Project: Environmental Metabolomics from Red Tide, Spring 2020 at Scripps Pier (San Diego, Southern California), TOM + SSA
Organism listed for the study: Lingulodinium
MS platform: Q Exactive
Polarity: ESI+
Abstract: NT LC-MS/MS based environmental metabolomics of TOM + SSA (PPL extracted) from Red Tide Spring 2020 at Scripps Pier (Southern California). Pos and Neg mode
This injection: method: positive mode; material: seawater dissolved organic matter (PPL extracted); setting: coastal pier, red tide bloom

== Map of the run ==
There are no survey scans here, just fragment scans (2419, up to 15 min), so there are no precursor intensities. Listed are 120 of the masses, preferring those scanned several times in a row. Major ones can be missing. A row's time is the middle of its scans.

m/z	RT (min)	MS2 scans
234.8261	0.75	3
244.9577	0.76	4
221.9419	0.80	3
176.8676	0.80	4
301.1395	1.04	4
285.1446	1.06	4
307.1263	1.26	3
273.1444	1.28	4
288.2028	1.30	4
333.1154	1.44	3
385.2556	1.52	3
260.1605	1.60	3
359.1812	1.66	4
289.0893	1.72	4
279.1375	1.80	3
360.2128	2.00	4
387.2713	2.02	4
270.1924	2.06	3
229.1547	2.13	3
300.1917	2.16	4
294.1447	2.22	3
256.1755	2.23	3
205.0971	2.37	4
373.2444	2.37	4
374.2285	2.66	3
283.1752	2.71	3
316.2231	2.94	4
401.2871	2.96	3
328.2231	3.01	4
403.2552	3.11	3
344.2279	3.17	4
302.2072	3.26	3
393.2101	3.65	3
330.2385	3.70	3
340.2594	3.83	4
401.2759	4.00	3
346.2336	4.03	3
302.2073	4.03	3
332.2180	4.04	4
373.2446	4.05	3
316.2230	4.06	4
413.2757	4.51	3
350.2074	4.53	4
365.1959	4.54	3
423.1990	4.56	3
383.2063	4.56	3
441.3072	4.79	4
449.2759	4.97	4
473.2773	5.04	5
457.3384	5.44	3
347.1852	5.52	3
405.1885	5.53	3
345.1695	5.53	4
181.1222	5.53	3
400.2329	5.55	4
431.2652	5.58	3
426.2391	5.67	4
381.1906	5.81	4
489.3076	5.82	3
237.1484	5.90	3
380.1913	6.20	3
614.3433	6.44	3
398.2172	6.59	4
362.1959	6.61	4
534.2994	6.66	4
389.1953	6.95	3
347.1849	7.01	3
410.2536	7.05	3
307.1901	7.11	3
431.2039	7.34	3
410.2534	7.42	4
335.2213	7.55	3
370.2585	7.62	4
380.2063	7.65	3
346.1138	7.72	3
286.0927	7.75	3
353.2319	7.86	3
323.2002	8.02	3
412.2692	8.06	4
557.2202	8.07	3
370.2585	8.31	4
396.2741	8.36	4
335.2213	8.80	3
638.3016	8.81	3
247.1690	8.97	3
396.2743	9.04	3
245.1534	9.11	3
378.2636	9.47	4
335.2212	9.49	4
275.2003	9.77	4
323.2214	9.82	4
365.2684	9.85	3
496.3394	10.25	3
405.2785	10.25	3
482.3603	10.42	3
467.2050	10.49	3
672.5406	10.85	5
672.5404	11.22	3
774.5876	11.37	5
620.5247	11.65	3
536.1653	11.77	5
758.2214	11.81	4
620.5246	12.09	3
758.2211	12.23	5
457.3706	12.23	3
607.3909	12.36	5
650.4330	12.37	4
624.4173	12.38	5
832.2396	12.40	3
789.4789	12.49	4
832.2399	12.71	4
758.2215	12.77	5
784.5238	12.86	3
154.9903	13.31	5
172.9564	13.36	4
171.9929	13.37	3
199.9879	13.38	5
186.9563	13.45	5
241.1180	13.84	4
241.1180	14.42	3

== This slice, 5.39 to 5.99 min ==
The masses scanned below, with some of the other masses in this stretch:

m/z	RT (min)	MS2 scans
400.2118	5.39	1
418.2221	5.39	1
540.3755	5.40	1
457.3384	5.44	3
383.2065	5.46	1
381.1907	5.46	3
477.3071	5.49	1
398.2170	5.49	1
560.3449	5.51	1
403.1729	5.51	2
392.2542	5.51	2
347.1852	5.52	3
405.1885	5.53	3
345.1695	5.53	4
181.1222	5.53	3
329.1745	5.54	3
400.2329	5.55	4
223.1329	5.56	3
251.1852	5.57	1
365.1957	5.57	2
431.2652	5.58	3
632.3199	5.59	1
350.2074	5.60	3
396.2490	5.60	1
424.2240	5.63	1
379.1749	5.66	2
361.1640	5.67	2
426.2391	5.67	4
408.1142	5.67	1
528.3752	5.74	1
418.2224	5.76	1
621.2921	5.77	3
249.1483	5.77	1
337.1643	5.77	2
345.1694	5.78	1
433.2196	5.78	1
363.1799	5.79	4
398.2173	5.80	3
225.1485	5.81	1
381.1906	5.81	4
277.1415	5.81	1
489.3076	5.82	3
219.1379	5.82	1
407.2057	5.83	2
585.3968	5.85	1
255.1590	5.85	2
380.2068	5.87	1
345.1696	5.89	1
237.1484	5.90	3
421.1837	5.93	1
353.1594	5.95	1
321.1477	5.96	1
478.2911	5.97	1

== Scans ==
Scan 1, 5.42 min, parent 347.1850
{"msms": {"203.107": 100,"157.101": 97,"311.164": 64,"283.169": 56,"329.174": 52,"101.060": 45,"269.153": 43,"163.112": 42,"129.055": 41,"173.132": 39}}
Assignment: Ion formula C20H27O5+; adduct and structure open.
Fragment ions:
  101.060 C5H9O2+
  129.055 C6H9O3+
  157.101 C12H13+
  163.112 C11H15O+
  173.132 C13H17+
  203.107 C13H15O2+
  269.153 C18H21O2+
  283.169 C19H23O2+
  311.164 C20H23O3+

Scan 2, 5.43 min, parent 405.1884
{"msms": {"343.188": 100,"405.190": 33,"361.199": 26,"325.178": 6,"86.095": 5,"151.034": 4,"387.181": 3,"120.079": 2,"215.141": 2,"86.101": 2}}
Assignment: Likely formula C20H30O7 ([M+Na]+, ion C20H30NaO7+).
Fragment ions:
  325.178 C19H26NaO3+
  343.188 C19H28NaO4+
  361.199 C19H30NaO5+
  405.190 precursor

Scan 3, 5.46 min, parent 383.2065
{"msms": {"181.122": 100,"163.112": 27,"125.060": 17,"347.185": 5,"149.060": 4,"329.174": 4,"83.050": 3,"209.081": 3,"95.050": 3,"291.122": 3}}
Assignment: Appears at about the same time as scan 2, and together they fit one molecule, C20H30O7, as [M+Na]+ there and [M+H]+ here. The ion is then C20H31O7+.
Fragment ions:
  125.060 C7H9O2+
  149.060 C9H9O2+
  163.112 C11H15O+
  181.122 C11H17O2+
  347.185 C20H27O5+

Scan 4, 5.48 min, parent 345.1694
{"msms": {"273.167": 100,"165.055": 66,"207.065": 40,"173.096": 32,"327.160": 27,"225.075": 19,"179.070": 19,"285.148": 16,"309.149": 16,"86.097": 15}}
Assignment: Mass differences fit H2O to 327.160, 2 H2O to 309.149, C2H4O2 to 285.148. Low-mass fragments fit 86.097 C5H12N+.

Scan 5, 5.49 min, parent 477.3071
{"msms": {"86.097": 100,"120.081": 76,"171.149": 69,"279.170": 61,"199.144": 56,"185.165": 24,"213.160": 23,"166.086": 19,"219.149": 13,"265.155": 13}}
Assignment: Likely formula C25H40N4O5 ([M+H]+, ion C25H41N4O5+). Likely class: Polypeptides.
Fragment ions:
  86.097 C5H12N+
  120.081 C8H10N+
  166.086 C9H12NO2+
  171.149 C9H19N2O+
  185.165 C10H21N2O+
  199.144 C10H19N2O2+
  213.160 C11H21N2O2+
  219.149 C13H19N2O+
  265.155 C14H21N2O3+
  279.170 C15H23N2O3+

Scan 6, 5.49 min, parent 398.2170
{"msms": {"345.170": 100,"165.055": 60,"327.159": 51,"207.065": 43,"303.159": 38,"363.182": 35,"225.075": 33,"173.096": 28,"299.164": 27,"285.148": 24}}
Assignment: Likely formula C20H28O7 ([M+NH4]+, ion C20H32NO7+).
Fragment ions:
  165.055 C9H9O3+
  173.096 C12H13O+
  207.065 C11H11O4+
  225.075 C11H13O5+
  285.148 C18H21O3+
  299.164 C19H23O3+
  303.159 C18H23O4+
  327.159 C20H23O4+
  345.170 C20H25O5+
  363.182 C20H27O6+

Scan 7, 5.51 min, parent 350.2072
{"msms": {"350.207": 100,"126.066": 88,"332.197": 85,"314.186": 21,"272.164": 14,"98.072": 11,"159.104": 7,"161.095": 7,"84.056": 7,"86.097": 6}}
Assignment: Ion formula probably C18H28N3O4+.
Fragment ions:
  84.056 C3H6N3+
  86.097 C5H12N+
  98.072 C4H8N3+
  126.066 C5H8N3O+
  272.164 C17H22NO2+
  314.186 C18H24N3O2+
  332.197 C18H26N3O3+
  350.207 precursor

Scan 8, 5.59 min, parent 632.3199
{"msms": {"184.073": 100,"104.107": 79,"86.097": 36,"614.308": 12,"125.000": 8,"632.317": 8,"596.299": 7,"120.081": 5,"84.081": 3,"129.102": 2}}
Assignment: Low-mass fragments fit 120.081 C8H10N+, 104.107 C5H14NO+, 86.097 C5H12N+.

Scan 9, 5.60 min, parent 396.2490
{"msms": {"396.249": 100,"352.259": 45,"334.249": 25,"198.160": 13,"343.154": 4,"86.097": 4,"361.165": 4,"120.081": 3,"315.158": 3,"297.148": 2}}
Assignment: Likely formula C20H33N3O5 ([M+H]+, ion C20H34N3O5+).
Fragment ions:
  86.097 C5H12N+
  120.081 C8H10N+
  198.160 C10H20N3O+
  334.249 C19H32N3O2+
  352.259 C19H34N3O3+
  396.249 precursor

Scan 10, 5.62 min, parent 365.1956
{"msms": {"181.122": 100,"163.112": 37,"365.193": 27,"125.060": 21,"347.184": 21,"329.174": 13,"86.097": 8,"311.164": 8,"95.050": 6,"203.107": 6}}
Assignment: Ion formula C20H29O6+; adduct and structure open.
Fragment ions:
  95.050 C6H7O+
  125.060 C7H9O2+
  163.112 C11H15O+
  181.122 C11H17O2+
  203.107 C13H15O2+
  311.164 C20H23O3+
  365.193 precursor

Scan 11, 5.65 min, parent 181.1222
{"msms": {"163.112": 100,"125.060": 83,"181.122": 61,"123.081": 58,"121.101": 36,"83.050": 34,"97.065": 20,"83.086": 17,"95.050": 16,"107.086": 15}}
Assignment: Ion formula C11H17O2+; adduct and structure open.
Fragment ions:
  83.050 C5H7O+
  83.086 C6H11+
  95.050 C6H7O+
  97.065 C6H9O+
  107.086 C8H11+
  121.101 C9H13+
  123.081 C8H11O+
  125.060 C7H9O2+
  163.112 C11H15O+
  181.122 precursor

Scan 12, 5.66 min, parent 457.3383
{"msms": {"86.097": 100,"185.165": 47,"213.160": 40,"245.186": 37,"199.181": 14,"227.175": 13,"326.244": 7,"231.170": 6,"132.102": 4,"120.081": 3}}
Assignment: Likely formula C23H44N4O5 ([M+H]+, ion C23H45N4O5+).
Fragment ions:
  86.097 C5H12N+
  185.165 C10H21N2O+
  199.181 C11H23N2O+
  213.160 C11H21N2O2+
  227.175 C12H23N2O2+
  231.170 C11H23N2O3+
  245.186 C12H25N2O3+
  326.244 C17H32N3O3+

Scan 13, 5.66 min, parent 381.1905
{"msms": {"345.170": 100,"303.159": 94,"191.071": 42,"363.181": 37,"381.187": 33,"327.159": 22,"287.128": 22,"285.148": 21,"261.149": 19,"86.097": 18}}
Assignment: Level 4: C20H28O7 | [M+H]+.
Fragment ions:
  191.071 C11H11O3+
  261.149 C16H21O3+
  285.148 C18H21O3+
  287.128 C17H19O4+
  303.159 C18H23O4+
  327.159 C20H23O4+
  345.170 C20H25O5+
  363.181 C20H27O6+

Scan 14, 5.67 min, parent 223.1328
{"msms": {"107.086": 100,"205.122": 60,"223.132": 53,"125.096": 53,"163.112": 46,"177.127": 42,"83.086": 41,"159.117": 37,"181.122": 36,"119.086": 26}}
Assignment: Ion formula C13H19O3+; adduct and structure open.
Fragment ions:
  83.086 C6H11+
  107.086 C8H11+
  119.086 C9H11+
  125.096 C8H13O+
  159.117 C12H15+
  163.112 C11H15O+
  177.127 C12H17O+
  181.122 C11H17O2+
  205.122 C13H17O2+
  223.132 precursor

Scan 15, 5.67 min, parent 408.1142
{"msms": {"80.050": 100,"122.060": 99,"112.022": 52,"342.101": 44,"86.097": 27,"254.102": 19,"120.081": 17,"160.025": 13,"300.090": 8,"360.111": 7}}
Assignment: Ranked ion formulas (unconfirmed): C16H26NO7S2+, score 0.84. Top candidate: [M+H]+ of C16H25NO7S2. If C16H26NO7S2+: peaks explained: 360.111 C15H22NO7S+, 342.101 C15H20NO6S+, 300.090 C13H18NO5S+, 254.102 C12H16NO5+, 122.060 C7H8NO+, 120.081 C8H10N+, 112.022 C5H6NS+, 86.097 C5H12N+, 80.050 C5H6N+.

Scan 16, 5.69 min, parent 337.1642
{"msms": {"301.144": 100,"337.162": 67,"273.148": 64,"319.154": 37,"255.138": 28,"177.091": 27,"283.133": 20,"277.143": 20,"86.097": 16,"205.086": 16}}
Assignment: Mass differences fit H2O to 319.154, 2 H2O to 301.144, 3 H2O to 283.133, CH2O2 + H2O to 273.148. Low-mass fragments fit 86.097 C5H12N+.

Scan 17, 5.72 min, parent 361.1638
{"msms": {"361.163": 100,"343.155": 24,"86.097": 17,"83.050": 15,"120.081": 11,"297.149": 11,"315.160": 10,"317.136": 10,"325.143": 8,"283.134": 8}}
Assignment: Mass differences fit H2O to 343.155, 2 H2O to 325.143, CH2O2 + H2O to 297.149. Low-mass fragments fit 120.081 C8H10N+, 86.097 C5H12N+, 83.050 C5H7O+.

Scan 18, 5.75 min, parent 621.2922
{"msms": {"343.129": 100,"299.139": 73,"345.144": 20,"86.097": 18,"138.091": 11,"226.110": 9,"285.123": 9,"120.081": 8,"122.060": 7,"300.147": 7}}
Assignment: Likely formula C33H40N4O8 ([M+H]+, ion C33H41N4O8+). Likely class: Tetrapyrroles and derivatives.
Possible structures for C33H40N4O8 [M+H]+ (probability):
  C=CC1=C(C)C(=O)NC1(O)Cc1[nH]c(Cc2[nH]c3c(c2C)C(=O)CC3=C2NC(C(=O)O)C(C)C2CCC(=O)O)c(CC)c1CO: 0.16
  C=CC1=C(C)C(=O)NC1(O)Cc1[nH]c(Cc2[nH]c3c(c2C)C(=O)CC3=C2NC(CC(=O)O)C(C)C2CC(=O)O)c(CC)c1CO: 0.04
  none of these: 0.80
Fragment ions:
  86.097 C5H12N+
  120.081 C8H10N+
  122.060 C7H8NO+
  138.091 C8H12NO+
  285.123 C16H17N2O3+
  299.139 C17H19N2O3+
  343.129 C18H19N2O5+
  345.144 C18H21N2O5+

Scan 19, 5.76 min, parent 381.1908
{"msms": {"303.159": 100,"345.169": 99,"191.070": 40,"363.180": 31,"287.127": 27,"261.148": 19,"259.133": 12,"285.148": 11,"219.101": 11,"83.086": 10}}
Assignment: Likely formula C20H28O7 ([M+H]+, ion C20H29O7+).
Fragment ions:
  83.086 C6H11+
  191.070 C11H11O3+
  219.101 C13H15O3+
  259.133 C16H19O3+
  261.148 C16H21O3+
  285.148 C18H21O3+
  287.127 C17H19O4+
  303.159 C18H23O4+
  345.169 C20H25O5+
  363.180 C20H27O6+

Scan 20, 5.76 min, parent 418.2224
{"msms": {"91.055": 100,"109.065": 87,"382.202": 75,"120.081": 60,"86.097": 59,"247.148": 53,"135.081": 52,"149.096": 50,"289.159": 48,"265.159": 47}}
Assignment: Ion formula C23H32NO6+; adduct and structure open.
Fragment ions:
  86.097 C5H12N+
  91.055 C7H7+
  109.065 C7H9O+
  120.081 C8H10N+
  135.081 C9H11O+
  149.096 C10H13O+
  265.159 C19H21O+
  289.159 C21H21O+
  382.202 C23H28NO4+

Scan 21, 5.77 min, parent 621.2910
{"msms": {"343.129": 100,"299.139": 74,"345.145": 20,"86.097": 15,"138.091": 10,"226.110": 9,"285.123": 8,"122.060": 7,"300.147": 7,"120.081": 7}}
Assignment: Likely formula C33H40N4O8 ([M+H]+, ion C33H41N4O8+). Likely class: Tetrapyrroles and derivatives.
Possible structures for C33H40N4O8 [M+H]+ (probability):
  C=CC1=C(C)C(=O)NC1(O)Cc1[nH]c(Cc2[nH]c3c(c2C)C(=O)CC3=C2NC(C(=O)O)C(C)C2CCC(=O)O)c(CC)c1CO: 0.16
  C=CC1=C(C)C(=O)NC1(O)Cc1[nH]c(Cc2[nH]c3c(c2C)C(=O)CC3=C2NC(CC(=O)O)C(C)C2CC(=O)O)c(CC)c1CO: 0.04
  none of these: 0.80
Fragment ions:
  86.097 C5H12N+
  120.081 C8H10N+
  122.060 C7H8NO+
  138.091 C8H12NO+
  285.123 C16H17N2O3+
  299.139 C17H19N2O3+
  343.129 C18H19N2O5+
  345.145 C18H21N2O5+

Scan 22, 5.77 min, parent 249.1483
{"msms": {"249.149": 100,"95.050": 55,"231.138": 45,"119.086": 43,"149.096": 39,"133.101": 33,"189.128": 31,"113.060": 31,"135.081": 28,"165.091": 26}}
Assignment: Ion formula C15H21O3+; adduct and structure open.
Fragment ions:
  95.050 C6H7O+
  113.060 C6H9O2+
  119.086 C9H11+
  133.101 C10H13+
  135.081 C9H11O+
  149.096 C10H13O+
  165.091 C10H13O2+
  189.128 C13H17O+
  231.138 C15H19O2+
  249.149 precursor

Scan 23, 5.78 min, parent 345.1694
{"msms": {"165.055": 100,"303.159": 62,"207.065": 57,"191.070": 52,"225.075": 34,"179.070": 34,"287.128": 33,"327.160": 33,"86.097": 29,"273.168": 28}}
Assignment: Appears at about the same time as scan 13, and together they fit one molecule, C20H28O7, as [M+H]+ there and [M+H-2H2O]+ here. The ion is then C20H25O5+.
Fragment ions:
  165.055 C9H9O3+
  179.070 C10H11O3+
  191.070 C11H11O3+
  207.065 C11H11O4+
  225.075 C11H13O5+
  287.128 C17H19O4+
  303.159 C18H23O4+
  327.160 C20H23O4+

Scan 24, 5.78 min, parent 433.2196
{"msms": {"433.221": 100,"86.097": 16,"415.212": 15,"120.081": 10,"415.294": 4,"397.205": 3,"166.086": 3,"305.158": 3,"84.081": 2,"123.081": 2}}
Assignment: Low-mass fragments fit 123.081 C8H11O+, 120.081 C8H10N+, 86.097 C5H12N+.

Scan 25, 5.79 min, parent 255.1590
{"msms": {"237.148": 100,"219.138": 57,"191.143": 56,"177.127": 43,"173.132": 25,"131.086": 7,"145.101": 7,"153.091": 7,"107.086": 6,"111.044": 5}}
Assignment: Likely formula C14H22O4 ([M+H]+, ion C14H23O4+).
Fragment ions:
  107.086 C8H11+
  111.044 C6H7O2+
  131.086 C10H11+
  145.101 C11H13+
  153.091 C9H13O2+
  173.132 C13H17+
  177.127 C12H17O+
  191.143 C13H19O+
  219.138 C14H19O2+
  237.148 C14H21O3+

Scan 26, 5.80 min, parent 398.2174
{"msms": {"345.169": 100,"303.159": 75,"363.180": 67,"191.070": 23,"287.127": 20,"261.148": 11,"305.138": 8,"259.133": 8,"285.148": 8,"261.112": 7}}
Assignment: Appears at about the same time as scan 13, and together they fit one molecule, C20H28O7, as [M+H]+ there and [M+NH4]+ here. So this ion is probably C20H32NO7+.
Fragment ions:
  191.070 C11H11O3+
  261.148 C16H21O3+
  285.148 C18H21O3+
  287.127 C17H19O4+
  303.159 C18H23O4+
  305.138 C17H21O5+
  345.169 C20H25O5+
  363.180 C20H27O6+

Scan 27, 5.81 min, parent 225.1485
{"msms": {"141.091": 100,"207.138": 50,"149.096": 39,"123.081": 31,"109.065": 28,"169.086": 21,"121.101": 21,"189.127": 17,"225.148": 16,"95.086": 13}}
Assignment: Likely formula C13H20O3 ([M+H]+, ion C13H21O3+).
Fragment ions:
  95.086 C7H11+
  109.065 C7H9O+
  121.101 C9H13+
  123.081 C8H11O+
  141.091 C8H13O2+
  149.096 C10H13O+
  169.086 C9H13O3+
  189.127 C13H17O+
  207.138 C13H19O2+
  225.148 precursor

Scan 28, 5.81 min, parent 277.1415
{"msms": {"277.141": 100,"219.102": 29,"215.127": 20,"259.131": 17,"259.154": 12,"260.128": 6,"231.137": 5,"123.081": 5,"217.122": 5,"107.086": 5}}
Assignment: Elutes with scan 25, and together they fit one molecule, C14H22O4, as [M+H]+ there and [M+Na]+ here. The ion is then C14H22NaO4+.
Fragment ions:
  107.086 C8H11+
  123.081 C8H11O+
  215.127 C11H19O4+
  217.122 C14H17O2+
  259.131 C14H20NaO3+
  277.141 precursor

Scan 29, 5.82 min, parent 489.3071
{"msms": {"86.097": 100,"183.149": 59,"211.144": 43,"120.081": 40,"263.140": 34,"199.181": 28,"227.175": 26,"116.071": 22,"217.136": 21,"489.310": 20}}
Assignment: Likely formula C26H40N4O5 ([M+H]+, ion C26H41N4O5+). Likely class: Polypeptides.
Fragment ions:
  86.097 C5H12N+
  116.071 C5H10NO2+
  120.081 C8H10N+
  183.149 C10H19N2O+
  199.181 C11H23N2O+
  211.144 C11H19N2O2+
  227.175 C12H23N2O2+
  263.140 C14H19N2O3+
  489.310 precursor

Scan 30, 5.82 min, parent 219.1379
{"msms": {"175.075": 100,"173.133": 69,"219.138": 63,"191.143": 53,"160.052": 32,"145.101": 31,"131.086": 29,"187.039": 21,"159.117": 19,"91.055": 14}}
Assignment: Comes out with scan 25, and the two masses fit one molecule, C14H22O4, as [M+H]+ there and [M+H-2H2O]+ here. The ion is then C14H19O2+.
Fragment ions:
  91.055 C7H7+
  131.086 C10H11+
  145.101 C11H13+
  159.117 C12H15+
  173.133 C13H17+
  175.075 C11H11O2+
  191.143 C13H19O+
  219.138 precursor

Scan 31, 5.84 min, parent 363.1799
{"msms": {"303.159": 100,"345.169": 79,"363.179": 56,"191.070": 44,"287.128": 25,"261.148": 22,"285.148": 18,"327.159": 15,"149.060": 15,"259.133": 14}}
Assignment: Ion formula C20H27O6+; adduct and structure open.
Fragment ions:
  149.060 C9H9O2+
  191.070 C11H11O3+
  259.133 C16H19O3+
  261.148 C16H21O3+
  285.148 C18H21O3+
  287.128 C17H19O4+
  303.159 C18H23O4+
  327.159 C20H23O4+
  345.169 C20H25O5+
  363.179 precursor

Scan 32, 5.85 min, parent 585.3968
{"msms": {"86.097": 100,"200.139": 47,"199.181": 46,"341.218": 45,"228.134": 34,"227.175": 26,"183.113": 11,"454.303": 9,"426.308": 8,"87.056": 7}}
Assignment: Likely formula C28H52N6O7 ([M+H]+, ion C28H53N6O7+).
Fragment ions:
  86.097 C5H12N+
  87.056 C3H7N2O+
  183.113 C9H15N2O2+
  199.181 C11H23N2O+
  200.139 C9H18N3O2+
  227.175 C12H23N2O2+
  228.134 C10H18N3O3+
  341.218 C16H29N4O4+
  426.308 C21H40N5O4+
  454.303 C22H40N5O5+

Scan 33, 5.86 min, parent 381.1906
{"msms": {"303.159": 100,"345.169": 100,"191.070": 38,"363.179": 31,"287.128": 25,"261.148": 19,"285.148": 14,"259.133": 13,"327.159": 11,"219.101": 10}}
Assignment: Likely formula C20H28O7 ([M+H]+, ion C20H29O7+).
Fragment ions:
  191.070 C11H11O3+
  219.101 C13H15O3+
  259.133 C16H19O3+
  261.148 C16H21O3+
  285.148 C18H21O3+
  287.128 C17H19O4+
  303.159 C18H23O4+
  327.159 C20H23O4+
  345.169 C20H25O5+

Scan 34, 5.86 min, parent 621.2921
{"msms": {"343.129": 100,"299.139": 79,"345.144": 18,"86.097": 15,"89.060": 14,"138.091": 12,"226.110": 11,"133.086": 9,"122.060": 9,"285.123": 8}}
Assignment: Likely formula C33H40N4O8 ([M+H]+, ion C33H41N4O8+). Likely class: Tetrapyrroles and derivatives.
Possible structures for C33H40N4O8 [M+H]+ (probability):
  C=CC1=C(C)C(=O)NC1(O)Cc1[nH]c(Cc2[nH]c3c(c2C)C(=O)CC3=C2NC(C(=O)O)C(C)C2CCC(=O)O)c(CC)c1CO: 0.16
  C=CC1=C(C)C(=O)NC1(O)Cc1[nH]c(Cc2[nH]c3c(c2C)C(=O)CC3=C2NC(CC(=O)O)C(C)C2CC(=O)O)c(CC)c1CO: 0.04
  none of these: 0.80
Fragment ions:
  86.097 C5H12N+
  122.060 C7H8NO+
  138.091 C8H12NO+
  226.110 C14H14N2O+•
  285.123 C16H17N2O3+
  299.139 C17H19N2O3+
  343.129 C18H19N2O5+
  345.144 C18H21N2O5+

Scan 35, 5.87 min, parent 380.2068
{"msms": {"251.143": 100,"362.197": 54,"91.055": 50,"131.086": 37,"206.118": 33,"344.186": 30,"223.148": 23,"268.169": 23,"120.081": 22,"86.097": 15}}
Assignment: Likely formula C20H29NO6 ([M+H]+, ion C20H30NO6+).
Fragment ions:
  86.097 C5H12N+
  91.055 C7H7+
  120.081 C8H10N+
  131.086 C10H11+
  206.118 C12H16NO2+
  223.148 C17H19+
  251.143 C18H19O+
  268.169 C18H22NO+
  344.186 C20H26NO4+
  362.197 C20H28NO5+

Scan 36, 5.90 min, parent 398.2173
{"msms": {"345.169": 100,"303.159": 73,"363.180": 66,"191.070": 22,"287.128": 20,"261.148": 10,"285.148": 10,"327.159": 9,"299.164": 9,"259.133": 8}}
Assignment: This mass peaks at the same time as that of scan 13, and together they fit one molecule, C20H28O7, as [M+H]+ there and [M+NH4]+ here. The ion is then C20H32NO7+.
Fragment ions:
  191.070 C11H11O3+
  261.148 C16H21O3+
  285.148 C18H21O3+
  287.128 C17H19O4+
  299.164 C19H23O3+
  303.159 C18H23O4+
  327.159 C20H23O4+
  345.169 C20H25O5+
  363.180 C20H27O6+

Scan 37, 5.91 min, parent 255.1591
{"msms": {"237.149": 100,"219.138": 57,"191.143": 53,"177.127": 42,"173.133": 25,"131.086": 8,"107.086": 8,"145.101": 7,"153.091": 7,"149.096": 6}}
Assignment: Likely formula C14H22O4 ([M+H]+, ion C14H23O4+).
Fragment ions:
  107.086 C8H11+
  131.086 C10H11+
  145.101 C11H13+
  149.096 C10H13O+
  153.091 C9H13O2+
  173.133 C13H17+
  177.127 C12H17O+
  191.143 C13H19O+
  219.138 C14H19O2+
  237.149 C14H21O3+

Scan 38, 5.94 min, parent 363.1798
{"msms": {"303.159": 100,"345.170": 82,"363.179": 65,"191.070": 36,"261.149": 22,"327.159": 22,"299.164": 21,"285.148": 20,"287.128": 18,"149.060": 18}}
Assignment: Ion formula C20H27O6+; adduct and structure open.
Fragment ions:
  149.060 C9H9O2+
  191.070 C11H11O3+
  261.149 C16H21O3+
  285.148 C18H21O3+
  287.128 C17H19O4+
  299.164 C19H23O3+
  303.159 C18H23O4+
  327.159 C20H23O4+
  345.170 C20H25O5+
  363.179 precursor

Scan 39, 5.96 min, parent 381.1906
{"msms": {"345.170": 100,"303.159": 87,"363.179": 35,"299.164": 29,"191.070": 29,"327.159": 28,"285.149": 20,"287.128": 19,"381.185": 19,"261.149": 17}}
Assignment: Likely formula C20H28O7 ([M+H]+, ion C20H29O7+).
Fragment ions:
  191.070 C11H11O3+
  261.149 C16H21O3+
  285.149 C18H21O3+
  287.128 C17H19O4+
  299.164 C19H23O3+
  303.159 C18H23O4+
  327.159 C20H23O4+
  345.170 C20H25O5+

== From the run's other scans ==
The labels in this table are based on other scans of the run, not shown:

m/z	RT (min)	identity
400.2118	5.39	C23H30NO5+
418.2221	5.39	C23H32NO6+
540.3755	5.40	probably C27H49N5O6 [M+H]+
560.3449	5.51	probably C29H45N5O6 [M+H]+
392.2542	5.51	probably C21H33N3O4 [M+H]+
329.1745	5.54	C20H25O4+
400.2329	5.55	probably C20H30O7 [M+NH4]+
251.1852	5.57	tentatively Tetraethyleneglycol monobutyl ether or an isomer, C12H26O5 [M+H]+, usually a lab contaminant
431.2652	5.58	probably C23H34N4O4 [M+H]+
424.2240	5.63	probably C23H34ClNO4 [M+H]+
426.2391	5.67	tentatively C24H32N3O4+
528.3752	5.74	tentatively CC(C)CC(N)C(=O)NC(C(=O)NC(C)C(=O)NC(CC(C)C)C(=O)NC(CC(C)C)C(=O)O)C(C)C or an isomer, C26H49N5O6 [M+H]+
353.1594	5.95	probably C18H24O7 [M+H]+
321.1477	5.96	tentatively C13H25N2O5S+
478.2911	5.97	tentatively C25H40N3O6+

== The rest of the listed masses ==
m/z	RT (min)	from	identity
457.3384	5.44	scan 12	probably C23H44N4O5 [M+H]+
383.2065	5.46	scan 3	probably C20H30O7 [M+H]+
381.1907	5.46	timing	probably [M+H]+ of the molecule that gives 398.2170 (C20H28O7)
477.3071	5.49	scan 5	probably C25H40N4O5 [M+H]+
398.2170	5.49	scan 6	probably C20H28O7 [M+NH4]+
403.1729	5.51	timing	probably [M+Na]+ of the molecule that gives 398.2170 (C20H28O7)
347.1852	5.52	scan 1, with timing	probably [M+H-2H2O]+ of the molecule that gives 400.2329 (C20H30O7)
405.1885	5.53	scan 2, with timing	probably [M+Na]+ of the molecule that gives 383.2065 (C20H30O7)
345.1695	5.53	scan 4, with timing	probably [M+H-2H2O]+ of the molecule that gives 398.2170 (C20H28O7)
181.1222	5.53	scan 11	C11H17O2+
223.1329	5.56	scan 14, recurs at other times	C13H19O3+ (perhaps background, or a peak's tail)
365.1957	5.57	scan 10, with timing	probably [M+H-H2O]+ of the molecule that gives 400.2329 (C20H30O7)
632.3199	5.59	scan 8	unknown
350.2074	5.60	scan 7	tentatively C18H28N3O4+
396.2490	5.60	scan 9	probably C20H33N3O5 [M+H]+
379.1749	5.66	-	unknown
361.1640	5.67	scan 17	unknown
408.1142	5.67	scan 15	unknown
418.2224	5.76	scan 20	C23H32NO6+
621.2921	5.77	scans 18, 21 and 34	probably C33H40N4O8 [M+H]+
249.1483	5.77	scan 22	C15H21O3+
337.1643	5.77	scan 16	unknown
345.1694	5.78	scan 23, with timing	probably [M+H-2H2O]+ of the molecule that gives 381.1906 (C20H28O7)
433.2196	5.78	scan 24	unknown
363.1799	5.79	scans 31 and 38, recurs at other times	C20H27O6+ (perhaps background, or a peak's tail)
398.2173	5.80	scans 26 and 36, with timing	probably [M+NH4]+ of the molecule that gives 381.1906 (C20H28O7)
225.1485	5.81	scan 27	probably C13H20O3 [M+H]+
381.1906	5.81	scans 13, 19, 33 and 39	probably C20H28O7 [M+H]+
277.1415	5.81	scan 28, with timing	probably [M+Na]+ of the molecule that gives 255.1590 (C14H22O4)
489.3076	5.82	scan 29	probably C26H40N4O5 [M+H]+
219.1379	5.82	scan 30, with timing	probably [M+H-2H2O]+ of the molecule that gives 255.1590 (C14H22O4)
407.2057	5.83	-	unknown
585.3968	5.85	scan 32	probably C28H52N6O7 [M+H]+
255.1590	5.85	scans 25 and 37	probably C14H22O4 [M+H]+
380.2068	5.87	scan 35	probably C20H29NO6 [M+H]+
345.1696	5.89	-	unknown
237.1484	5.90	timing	probably [M+H-H2O]+ of the molecule that gives 255.1590 (C14H22O4)
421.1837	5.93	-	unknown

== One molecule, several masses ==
- At 5.46 min, 2 masses probably come from one molecule, C20H30O7: 383.2065 [M+H]+ and 405.1885 [M+Na]+.
- At 5.49 min, 4 masses probably come from one molecule, C20H28O7: 398.2170 [M+NH4]+, 381.1907 [M+H]+, 403.1729 [M+Na]+ and 345.1695 [M+H-2H2O]+.
- At 5.55 min, 3 masses probably come from one molecule, C20H30O7: 400.2329 [M+NH4]+, 365.1957 [M+H-H2O]+ and 347.1852 [M+H-2H2O]+.
- At 5.81 min, 3 masses probably come from one molecule, C20H28O7: 381.1906 [M+H]+, 398.2173 [M+NH4]+ and 345.1694 [M+H-2H2O]+.
- At 5.85 min, 4 masses probably come from one molecule, C14H22O4: 255.1590 [M+H]+, 277.1415 [M+Na]+, 237.1484 [M+H-H2O]+ and 219.1379 [M+H-2H2O]+.